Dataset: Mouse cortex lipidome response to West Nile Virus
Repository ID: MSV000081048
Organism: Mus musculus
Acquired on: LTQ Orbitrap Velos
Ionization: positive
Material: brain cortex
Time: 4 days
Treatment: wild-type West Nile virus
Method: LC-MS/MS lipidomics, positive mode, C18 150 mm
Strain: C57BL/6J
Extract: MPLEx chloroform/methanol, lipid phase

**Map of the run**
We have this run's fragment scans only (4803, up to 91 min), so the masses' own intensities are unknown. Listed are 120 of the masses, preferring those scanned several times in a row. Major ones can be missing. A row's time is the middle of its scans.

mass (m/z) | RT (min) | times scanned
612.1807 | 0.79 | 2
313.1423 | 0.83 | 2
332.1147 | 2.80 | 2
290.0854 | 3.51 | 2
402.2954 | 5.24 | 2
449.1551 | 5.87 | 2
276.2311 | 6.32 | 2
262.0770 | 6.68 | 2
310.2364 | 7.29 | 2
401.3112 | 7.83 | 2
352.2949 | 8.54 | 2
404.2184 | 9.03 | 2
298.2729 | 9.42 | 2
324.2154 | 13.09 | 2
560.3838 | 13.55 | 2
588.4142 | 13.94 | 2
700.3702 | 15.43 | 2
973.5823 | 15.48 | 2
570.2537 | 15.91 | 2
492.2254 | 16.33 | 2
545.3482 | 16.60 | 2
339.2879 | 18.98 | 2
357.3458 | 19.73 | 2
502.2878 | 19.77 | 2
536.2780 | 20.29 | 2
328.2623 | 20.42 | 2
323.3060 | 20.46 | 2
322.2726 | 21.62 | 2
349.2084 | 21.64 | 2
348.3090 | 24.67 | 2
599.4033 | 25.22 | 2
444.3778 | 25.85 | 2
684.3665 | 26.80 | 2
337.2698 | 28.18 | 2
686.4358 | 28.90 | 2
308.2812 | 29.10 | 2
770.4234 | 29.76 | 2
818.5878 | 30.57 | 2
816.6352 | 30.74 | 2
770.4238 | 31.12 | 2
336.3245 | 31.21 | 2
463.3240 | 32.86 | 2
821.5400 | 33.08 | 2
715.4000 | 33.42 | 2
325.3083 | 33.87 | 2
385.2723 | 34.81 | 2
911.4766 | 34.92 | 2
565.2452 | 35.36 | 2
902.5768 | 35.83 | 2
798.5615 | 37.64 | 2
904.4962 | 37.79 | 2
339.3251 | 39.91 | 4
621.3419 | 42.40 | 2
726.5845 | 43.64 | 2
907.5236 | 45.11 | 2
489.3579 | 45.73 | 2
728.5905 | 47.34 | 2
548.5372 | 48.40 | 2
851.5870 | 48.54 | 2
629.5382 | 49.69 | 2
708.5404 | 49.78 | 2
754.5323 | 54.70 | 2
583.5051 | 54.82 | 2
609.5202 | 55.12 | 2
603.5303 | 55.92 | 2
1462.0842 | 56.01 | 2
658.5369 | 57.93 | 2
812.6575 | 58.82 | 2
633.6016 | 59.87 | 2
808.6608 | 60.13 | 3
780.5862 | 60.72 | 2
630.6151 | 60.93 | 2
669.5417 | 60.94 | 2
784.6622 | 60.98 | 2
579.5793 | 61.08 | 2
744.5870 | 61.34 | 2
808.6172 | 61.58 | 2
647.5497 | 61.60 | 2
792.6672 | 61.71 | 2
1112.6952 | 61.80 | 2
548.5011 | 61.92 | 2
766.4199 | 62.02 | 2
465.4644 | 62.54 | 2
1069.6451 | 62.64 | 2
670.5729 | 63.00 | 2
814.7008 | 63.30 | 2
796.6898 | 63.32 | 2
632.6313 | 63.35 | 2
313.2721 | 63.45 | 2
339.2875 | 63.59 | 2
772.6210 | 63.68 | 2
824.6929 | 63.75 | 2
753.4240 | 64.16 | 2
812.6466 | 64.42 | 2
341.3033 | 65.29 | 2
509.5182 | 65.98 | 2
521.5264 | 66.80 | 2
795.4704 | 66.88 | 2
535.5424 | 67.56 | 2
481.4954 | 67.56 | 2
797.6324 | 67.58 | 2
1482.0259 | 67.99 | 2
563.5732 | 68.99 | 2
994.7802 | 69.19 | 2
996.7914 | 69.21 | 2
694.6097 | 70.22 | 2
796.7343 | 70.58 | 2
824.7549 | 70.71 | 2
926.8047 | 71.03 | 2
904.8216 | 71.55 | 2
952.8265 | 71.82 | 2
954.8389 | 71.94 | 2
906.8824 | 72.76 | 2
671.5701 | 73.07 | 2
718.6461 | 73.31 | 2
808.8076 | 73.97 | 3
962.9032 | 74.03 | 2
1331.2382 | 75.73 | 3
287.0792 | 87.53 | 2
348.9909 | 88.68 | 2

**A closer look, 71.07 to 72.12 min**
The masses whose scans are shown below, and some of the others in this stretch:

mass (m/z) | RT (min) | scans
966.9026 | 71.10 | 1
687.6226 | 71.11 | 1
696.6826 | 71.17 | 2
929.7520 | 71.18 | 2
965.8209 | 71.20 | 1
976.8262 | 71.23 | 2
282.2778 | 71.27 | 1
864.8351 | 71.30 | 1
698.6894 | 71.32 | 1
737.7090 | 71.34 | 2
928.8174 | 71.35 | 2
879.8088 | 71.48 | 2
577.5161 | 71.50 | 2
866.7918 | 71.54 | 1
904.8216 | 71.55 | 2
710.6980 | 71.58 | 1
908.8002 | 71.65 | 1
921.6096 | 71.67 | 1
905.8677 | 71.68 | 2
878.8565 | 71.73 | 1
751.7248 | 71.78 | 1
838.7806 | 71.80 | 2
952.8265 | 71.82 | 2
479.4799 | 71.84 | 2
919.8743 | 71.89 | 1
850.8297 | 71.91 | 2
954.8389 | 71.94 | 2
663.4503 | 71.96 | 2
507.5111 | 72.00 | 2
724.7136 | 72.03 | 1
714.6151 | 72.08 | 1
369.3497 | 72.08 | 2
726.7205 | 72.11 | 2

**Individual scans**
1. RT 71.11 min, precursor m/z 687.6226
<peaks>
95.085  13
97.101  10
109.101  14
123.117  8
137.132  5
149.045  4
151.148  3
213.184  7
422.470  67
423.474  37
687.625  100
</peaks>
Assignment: Small ions: 137.132 C10H17+, 123.117 C9H15+, 109.101 C8H13+, 97.101 C7H13+, 95.085 C7H11+. No confident formula. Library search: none.

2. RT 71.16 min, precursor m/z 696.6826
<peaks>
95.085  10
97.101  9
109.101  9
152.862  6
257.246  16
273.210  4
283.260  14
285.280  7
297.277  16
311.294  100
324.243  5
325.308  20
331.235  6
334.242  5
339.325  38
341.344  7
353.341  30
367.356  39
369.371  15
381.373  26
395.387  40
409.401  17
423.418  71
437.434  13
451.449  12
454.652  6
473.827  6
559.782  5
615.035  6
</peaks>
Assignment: Likely formula C44H86O4 ([M+NH4]+, ion C44H90NO4+). (p = 0.94).
Peaks: m/z 451.449 C30H59O2+ | m/z 437.434 C29H57O2+ | m/z 423.418 C28H55O2+ | m/z 395.387 C26H51O2+ | m/z 381.373 C25H49O2+ | m/z 369.371 C24H49O2+ | m/z 367.356 C24H47O2+ | m/z 353.341 C23H45O2+ | m/z 339.325 C22H43O2+ | m/z 325.308 C21H41O2+ | m/z 311.294 C20H39O2+ | m/z 297.277 C19H37O2+ | m/z 257.246 C16H33O2+ | m/z 109.101 C8H13+ | m/z 97.101 C7H13+ | m/z 95.085 C7H11+

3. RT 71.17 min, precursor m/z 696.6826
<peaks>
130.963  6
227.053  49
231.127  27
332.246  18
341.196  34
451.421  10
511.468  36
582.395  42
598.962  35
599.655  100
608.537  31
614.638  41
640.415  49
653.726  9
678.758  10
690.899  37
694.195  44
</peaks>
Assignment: Ion formula C44H90NO4+; adduct and structure open. This scan alone may not settle the call.

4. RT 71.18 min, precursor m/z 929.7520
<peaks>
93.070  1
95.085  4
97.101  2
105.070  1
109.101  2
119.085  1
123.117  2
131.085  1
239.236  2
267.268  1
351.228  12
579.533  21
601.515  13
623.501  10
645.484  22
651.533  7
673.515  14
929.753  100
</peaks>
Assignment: Tentative composition C59H102NaO6+.
Peaks: m/z 929.753 C59H102NaO6+ precursor | m/z 673.515 C43H70NaO4+ | m/z 645.484 C41H66NaO4+ | m/z 601.515 C37H70NaO4+ | m/z 351.228 C22H32NaO2+ | m/z 267.268 C18H35O+ | m/z 239.236 C16H31O+ | m/z 131.085 C10H11+ | m/z 123.117 C9H15+ | m/z 119.085 C9H11+ | m/z 109.101 C8H13+ | m/z 105.070 C8H9+ | m/z 97.101 C7H13+ | m/z 95.085 C7H11+ | m/z 93.070 C7H9+

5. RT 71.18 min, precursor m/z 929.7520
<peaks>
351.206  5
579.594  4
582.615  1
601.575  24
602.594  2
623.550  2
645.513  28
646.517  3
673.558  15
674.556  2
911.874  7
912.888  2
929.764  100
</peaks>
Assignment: Ion formula C59H102NaO6+; adduct and structure open. This scan alone may not settle the call.

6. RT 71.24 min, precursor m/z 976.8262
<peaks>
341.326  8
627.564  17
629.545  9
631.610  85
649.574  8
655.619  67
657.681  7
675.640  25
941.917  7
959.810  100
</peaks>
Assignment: Tentative composition C63H110NO6+.

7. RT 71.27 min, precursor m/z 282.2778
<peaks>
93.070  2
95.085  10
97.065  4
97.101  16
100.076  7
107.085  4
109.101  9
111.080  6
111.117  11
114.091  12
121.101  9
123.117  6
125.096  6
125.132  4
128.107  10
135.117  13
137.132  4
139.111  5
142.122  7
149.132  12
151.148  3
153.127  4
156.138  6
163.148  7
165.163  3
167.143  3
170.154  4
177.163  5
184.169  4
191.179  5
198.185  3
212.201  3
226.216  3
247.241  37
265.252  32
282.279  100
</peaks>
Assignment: Tentatively the lipid FA 18:1 amide (C18H35NO, [M+H]+). (p = 0.53).
Peaks: m/z 282.279 C18H36NO+ precursor | m/z 265.252 C18H33O+ (loss of NH3) | m/z 247.241 C18H31+ (loss of H2O + NH3) | m/z 226.216 C14H28NO+ (loss of C4H8) | m/z 212.201 C13H26NO+ (loss of C5H10) | m/z 198.185 C12H24NO+ (loss of C6H12) | m/z 184.169 C11H22NO+ (loss of C7H14) | m/z 170.154 C10H20NO+ | m/z 167.143 C11H19O+ | m/z 165.163 C12H21+ | m/z 156.138 C9H18NO+ | m/z 153.127 C10H17O+ | m/z 151.148 C11H19+ | m/z 149.132 C11H17+ | m/z 142.122 C8H16NO+ | m/z 139.111 C9H15O+ | m/z 137.132 C10H17+ | m/z 135.117 C10H15+ | m/z 128.107 C7H14NO+ | m/z 125.132 C9H17+ | m/z 125.096 C8H13O+ | m/z 123.117 C9H15+ | m/z 121.101 C9H13+ | m/z 114.091 C6H12NO+ | m/z 111.117 C8H15+ | m/z 111.080 C7H11O+ | m/z 109.101 C8H13+ | m/z 107.085 C8H11+ | m/z 100.076 C5H10NO+ | m/z 97.101 C7H13+ | m/z 97.065 C6H9O+ | m/z 95.085 C7H11+ | m/z 93.070 C7H9+

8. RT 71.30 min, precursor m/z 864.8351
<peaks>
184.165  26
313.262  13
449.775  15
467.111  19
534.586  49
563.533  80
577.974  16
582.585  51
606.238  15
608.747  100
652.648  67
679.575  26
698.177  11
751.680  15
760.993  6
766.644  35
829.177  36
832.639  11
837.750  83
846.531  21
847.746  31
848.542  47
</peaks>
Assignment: Tentative composition C55H110NO5+. This scan alone may not settle the call.

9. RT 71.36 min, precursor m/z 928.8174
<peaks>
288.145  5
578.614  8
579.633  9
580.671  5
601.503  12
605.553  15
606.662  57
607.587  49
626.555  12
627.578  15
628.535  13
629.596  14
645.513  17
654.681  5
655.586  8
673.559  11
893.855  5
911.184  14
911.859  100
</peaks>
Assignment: Tentative composition C59H108NO6+. What was isolated is the M+2 isotope of that ion.

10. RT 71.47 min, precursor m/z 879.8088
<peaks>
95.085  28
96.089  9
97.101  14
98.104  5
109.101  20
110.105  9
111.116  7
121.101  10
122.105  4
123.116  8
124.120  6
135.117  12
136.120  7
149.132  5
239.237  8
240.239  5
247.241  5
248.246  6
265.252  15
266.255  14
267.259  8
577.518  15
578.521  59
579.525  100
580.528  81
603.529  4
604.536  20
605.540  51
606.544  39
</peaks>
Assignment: Tentative composition C54H107N2O6+. This scan alone may not settle the call. (p = 0.75).
Peaks: m/z 606.544 C38H72NO4+ | m/z 603.529 C34H71N2O6+ | m/z 580.528 C36H70NO4+ | m/z 577.518 C37H69O4+ | m/z 265.252 C18H33O+ | m/z 247.241 C18H31+ | m/z 239.237 C16H31O+ | m/z 149.132 C11H17+ | m/z 135.117 C10H15+ | m/z 123.116 C9H15+ | m/z 121.101 C9H13+ | m/z 111.116 C8H15+ | m/z 109.101 C8H13+ | m/z 97.101 C7H13+ | m/z 95.085 C7H11+

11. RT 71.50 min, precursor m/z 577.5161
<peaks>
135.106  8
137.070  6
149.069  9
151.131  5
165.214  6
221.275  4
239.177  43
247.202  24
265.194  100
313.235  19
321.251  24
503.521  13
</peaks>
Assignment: Ion formula C37H69O4+; adduct and structure open. This scan alone may not settle the call.

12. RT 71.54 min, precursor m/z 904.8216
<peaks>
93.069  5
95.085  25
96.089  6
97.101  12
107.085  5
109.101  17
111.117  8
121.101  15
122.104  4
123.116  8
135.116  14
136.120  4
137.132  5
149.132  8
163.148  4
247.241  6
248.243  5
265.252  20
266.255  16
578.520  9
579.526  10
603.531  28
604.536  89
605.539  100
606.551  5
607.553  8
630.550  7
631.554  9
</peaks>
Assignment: Tentative composition C57H108NO6+. What was isolated is the M+2 isotope of that ion.

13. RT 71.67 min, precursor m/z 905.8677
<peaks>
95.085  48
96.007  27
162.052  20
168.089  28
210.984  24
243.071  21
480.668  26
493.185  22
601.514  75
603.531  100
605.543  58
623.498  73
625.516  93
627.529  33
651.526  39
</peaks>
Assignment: Small ions: 96.007 C4H2NO2+, 95.085 C7H11+. No confident formula. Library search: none.

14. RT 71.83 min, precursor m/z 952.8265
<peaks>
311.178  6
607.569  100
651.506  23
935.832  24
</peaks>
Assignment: Tentative composition C61H110NO6+. (p = 0.86). Likely class: Glycerolipids.
Peaks: m/z 935.832 C61H109NO5+• | m/z 607.569 C42H73NO+• | m/z 311.178 C24H23+

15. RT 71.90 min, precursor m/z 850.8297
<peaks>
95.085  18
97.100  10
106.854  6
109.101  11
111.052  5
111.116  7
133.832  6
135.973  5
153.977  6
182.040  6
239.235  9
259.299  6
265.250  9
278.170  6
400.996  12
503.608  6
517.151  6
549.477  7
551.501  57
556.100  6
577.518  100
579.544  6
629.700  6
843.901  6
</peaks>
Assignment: Small ions: 111.116 C8H15+, 109.101 C8H13+, 97.100 C7H13+, 95.085 C7H11+. No confident formula. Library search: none.

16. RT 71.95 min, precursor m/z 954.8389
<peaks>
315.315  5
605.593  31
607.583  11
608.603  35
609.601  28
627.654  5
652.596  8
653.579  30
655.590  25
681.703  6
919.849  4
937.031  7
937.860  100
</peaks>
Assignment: Ion formula C61H112NO6+; adduct and structure open. This scan alone may not settle the call.

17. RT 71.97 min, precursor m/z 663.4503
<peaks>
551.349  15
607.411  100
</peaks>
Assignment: Ion formula C42H64O4P+; adduct and structure open. This scan alone may not settle the call.

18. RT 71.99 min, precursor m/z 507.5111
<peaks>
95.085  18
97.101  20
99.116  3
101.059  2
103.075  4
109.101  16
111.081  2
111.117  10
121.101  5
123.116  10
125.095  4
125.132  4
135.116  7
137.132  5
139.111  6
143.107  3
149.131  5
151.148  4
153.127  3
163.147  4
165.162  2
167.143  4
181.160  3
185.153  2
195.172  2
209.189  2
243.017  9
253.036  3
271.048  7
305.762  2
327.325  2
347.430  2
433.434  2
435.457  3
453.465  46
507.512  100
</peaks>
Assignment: Tentative composition C34H67O2+. (p = 0.52).
Peaks: m/z 507.512 C34H67O2+ precursor | m/z 453.465 C30H61O2+ (loss of C4H6) | m/z 327.325 C21H43O2+ | m/z 209.189 C14H25O+ | m/z 185.153 C11H21O2+ | m/z 167.143 C11H19O+ | m/z 165.162 C12H21+ | m/z 163.147 C12H19+ | m/z 153.127 C10H17O+ | m/z 151.148 C11H19+ | m/z 149.131 C11H17+ | m/z 143.107 C8H15O2+ | m/z 139.111 C9H15O+ | m/z 137.132 C10H17+ | m/z 135.116 C10H15+ | m/z 125.132 C9H17+ | m/z 125.095 C8H13O+ | m/z 123.116 C9H15+ | m/z 121.101 C9H13+ | m/z 111.117 C8H15+ | m/z 111.081 C7H11O+ | m/z 109.101 C8H13+ | m/z 103.075 C5H11O2+ | m/z 101.059 C5H9O2+ | m/z 99.116 C7H15+ | m/z 97.101 C7H13+ | m/z 95.085 C7H11+

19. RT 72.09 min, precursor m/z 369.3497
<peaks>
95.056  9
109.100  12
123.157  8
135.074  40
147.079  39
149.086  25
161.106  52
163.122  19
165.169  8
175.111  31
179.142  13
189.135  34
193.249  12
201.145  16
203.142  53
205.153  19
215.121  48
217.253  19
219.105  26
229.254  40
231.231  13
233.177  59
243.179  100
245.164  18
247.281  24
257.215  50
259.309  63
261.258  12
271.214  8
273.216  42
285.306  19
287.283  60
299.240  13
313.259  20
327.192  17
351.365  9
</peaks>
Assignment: Ion formula C27H45+; adduct and structure open. This scan alone may not settle the call. Much of the strong signal is not assigned to this ion.

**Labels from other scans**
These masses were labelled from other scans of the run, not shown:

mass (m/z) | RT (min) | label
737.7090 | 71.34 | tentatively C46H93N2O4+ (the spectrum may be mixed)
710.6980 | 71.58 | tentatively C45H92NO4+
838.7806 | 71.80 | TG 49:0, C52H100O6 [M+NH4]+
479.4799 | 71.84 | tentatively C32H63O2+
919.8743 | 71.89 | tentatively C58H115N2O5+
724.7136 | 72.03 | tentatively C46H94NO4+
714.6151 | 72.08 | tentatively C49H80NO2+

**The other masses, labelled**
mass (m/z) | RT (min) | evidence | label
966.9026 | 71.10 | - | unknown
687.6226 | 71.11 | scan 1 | unknown
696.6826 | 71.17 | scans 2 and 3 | probably C44H86O4 [M+NH4]+
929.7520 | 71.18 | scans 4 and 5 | tentatively C59H102NaO6+
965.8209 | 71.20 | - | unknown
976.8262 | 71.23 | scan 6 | tentatively C63H110NO6+
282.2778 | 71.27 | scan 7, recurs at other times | tentatively FA 18:1 amide, C18H35NO [M+H]+, usually a lab contaminant (perhaps background, or a peak's tail)
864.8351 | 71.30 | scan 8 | tentatively C55H110NO5+
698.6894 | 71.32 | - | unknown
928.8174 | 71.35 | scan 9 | perhaps an isotope peak of C59H108NO6+
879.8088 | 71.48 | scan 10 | tentatively C54H107N2O6+
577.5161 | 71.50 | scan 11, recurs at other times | probably C37H69O4+ (perhaps background, or a peak's tail)
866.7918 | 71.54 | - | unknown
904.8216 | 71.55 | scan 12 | perhaps an isotope peak of C57H108NO6+
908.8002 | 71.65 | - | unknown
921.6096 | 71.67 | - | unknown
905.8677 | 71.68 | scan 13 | unknown
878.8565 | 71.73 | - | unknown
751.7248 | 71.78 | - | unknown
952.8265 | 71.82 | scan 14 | tentatively C61H110NO6+
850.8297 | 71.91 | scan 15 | unknown
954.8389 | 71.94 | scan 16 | probably C61H112NO6+
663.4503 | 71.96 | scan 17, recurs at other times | probably C42H64O4P+ (perhaps background, or a peak's tail)
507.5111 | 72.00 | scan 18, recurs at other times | tentatively C34H67O2+ (perhaps background, or a peak's tail)
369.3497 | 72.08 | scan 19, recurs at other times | probably C27H45+ (the spectrum may be mixed) (perhaps background, or a peak's tail)
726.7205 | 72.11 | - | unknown